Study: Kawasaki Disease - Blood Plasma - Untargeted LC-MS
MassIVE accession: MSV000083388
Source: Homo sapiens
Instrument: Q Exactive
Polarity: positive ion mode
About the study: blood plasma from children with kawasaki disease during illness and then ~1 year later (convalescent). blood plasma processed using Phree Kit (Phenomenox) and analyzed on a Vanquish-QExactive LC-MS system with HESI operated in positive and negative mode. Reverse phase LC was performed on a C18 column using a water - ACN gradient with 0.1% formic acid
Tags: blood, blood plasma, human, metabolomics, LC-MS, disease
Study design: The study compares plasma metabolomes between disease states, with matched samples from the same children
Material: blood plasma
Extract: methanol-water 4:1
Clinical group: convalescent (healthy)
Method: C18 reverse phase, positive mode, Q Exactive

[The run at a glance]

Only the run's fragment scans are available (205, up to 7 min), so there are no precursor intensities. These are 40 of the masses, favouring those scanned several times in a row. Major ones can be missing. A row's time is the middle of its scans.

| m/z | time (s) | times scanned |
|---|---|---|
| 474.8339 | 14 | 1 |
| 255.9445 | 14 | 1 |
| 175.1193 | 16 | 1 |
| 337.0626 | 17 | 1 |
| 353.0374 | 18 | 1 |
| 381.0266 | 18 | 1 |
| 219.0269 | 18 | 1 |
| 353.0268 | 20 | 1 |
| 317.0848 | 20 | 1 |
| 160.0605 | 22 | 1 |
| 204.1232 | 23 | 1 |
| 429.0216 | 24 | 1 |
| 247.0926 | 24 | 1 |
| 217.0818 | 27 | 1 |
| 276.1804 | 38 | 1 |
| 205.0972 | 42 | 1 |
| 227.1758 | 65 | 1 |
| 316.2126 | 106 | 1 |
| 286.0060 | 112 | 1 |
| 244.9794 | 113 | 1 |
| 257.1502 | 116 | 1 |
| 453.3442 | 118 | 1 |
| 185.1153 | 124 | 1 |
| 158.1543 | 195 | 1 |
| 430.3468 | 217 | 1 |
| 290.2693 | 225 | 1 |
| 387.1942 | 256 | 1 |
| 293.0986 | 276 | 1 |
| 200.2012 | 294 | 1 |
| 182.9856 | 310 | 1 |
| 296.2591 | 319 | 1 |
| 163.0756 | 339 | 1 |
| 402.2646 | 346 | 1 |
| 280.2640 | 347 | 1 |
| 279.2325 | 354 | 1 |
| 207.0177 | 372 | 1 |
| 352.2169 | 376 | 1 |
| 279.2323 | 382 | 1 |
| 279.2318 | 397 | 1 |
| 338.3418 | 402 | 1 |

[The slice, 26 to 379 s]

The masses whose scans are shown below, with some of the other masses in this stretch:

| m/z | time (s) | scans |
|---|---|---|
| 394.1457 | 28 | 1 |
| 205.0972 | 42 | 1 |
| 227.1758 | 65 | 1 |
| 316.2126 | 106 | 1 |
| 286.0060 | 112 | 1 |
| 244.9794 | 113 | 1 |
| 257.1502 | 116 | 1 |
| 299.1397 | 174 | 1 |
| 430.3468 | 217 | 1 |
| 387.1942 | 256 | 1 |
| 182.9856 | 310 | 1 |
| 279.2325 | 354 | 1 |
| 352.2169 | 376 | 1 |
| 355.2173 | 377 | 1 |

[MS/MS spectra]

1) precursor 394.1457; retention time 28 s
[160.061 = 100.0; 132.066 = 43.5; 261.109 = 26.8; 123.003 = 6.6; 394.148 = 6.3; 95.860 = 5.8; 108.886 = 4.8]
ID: [M+H]+ of C14H23N3O10, probably Pentetic acid, O=C(O)CN(CCN(CC(=O)O)CC(=O)O)CCN(CC(=O)O)CC(=O)O. Estimated probability 0.75. Class: Carboxylic acids and derivatives.
Structure candidates for C14H23N3O10 [M+H]+, most likely first: Pentetic acid, O=C(O)CN(CCN(CC(=O)O)CC(=O)O)CCN(CC(=O)O)CC(=O)O (0.75) | CC(N(CC(=O)O)CC(=O)O)N(CC(=O)O)C(C)N(CC(=O)O)CC(=O)O (0.04) | something else (0.21)
Fragment ions: m/z 394.148 C14H24N3O10+ (precursor) | m/z 261.109 C10H17N2O6+ (*CCN(CCN(CC(=O)O)CC(=O)O)CC(=O)O) | m/z 160.061 C6H10NO4+ (*CCN(CC(=O)O)CC(=O)O) | m/z 132.066 C5H10NO3+

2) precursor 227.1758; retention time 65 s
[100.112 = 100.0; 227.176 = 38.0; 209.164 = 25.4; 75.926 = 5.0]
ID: Likely formula C12H22N2O2 ([M+H]+, ion C12H23N2O2+). Estimated probability 0.89.
Fragment ions: m/z 227.176 C12H23N2O2+ (precursor) | m/z 209.164 C12H21N2O+ (loss of H2O) | m/z 100.112 C6H14N+

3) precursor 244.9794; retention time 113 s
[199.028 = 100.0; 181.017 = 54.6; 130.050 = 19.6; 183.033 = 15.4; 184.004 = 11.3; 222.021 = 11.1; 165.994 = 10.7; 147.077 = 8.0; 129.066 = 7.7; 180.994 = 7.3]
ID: Reads as metal adduct ion. Estimated probability 0.66.

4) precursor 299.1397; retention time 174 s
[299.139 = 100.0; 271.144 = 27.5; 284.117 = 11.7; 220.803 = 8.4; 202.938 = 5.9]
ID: Likely formula C17H18N2O3 ([M+H]+, ion C17H19N2O3+). Estimated probability 0.72.
Fragment ions: m/z 299.139 C17H19N2O3+ (precursor) | m/z 284.117 C16H16N2O3+• | m/z 271.144 C16H19N2O2+ (loss of CO)

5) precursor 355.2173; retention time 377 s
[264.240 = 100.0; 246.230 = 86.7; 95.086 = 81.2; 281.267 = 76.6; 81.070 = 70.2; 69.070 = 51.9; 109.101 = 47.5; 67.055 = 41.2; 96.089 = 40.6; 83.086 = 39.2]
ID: By mass alone: 109.101 C8H13+, 95.086 C7H11+, 83.086 C6H11+, 81.070 C6H9+, 69.070 C5H9+, 67.055 C5H7+.

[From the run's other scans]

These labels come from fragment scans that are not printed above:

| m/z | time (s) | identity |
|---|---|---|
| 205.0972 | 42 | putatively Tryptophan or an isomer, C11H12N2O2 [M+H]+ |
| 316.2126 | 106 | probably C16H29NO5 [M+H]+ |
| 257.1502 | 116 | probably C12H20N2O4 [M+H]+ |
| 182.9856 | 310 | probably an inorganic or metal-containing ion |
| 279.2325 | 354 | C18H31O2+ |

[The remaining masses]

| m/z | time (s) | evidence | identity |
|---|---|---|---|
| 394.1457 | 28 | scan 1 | likely Pentetic acid, C14H23N3O10 [M+H]+, usually a lab contaminant |
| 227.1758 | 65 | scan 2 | probably C12H22N2O2 [M+H]+ |
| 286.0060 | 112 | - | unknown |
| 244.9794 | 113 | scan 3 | probably a metal adduct ion |
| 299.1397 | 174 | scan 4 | probably C17H18N2O3 [M+H]+ |
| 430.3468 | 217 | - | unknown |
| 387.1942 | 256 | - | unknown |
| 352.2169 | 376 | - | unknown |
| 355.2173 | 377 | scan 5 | unknown |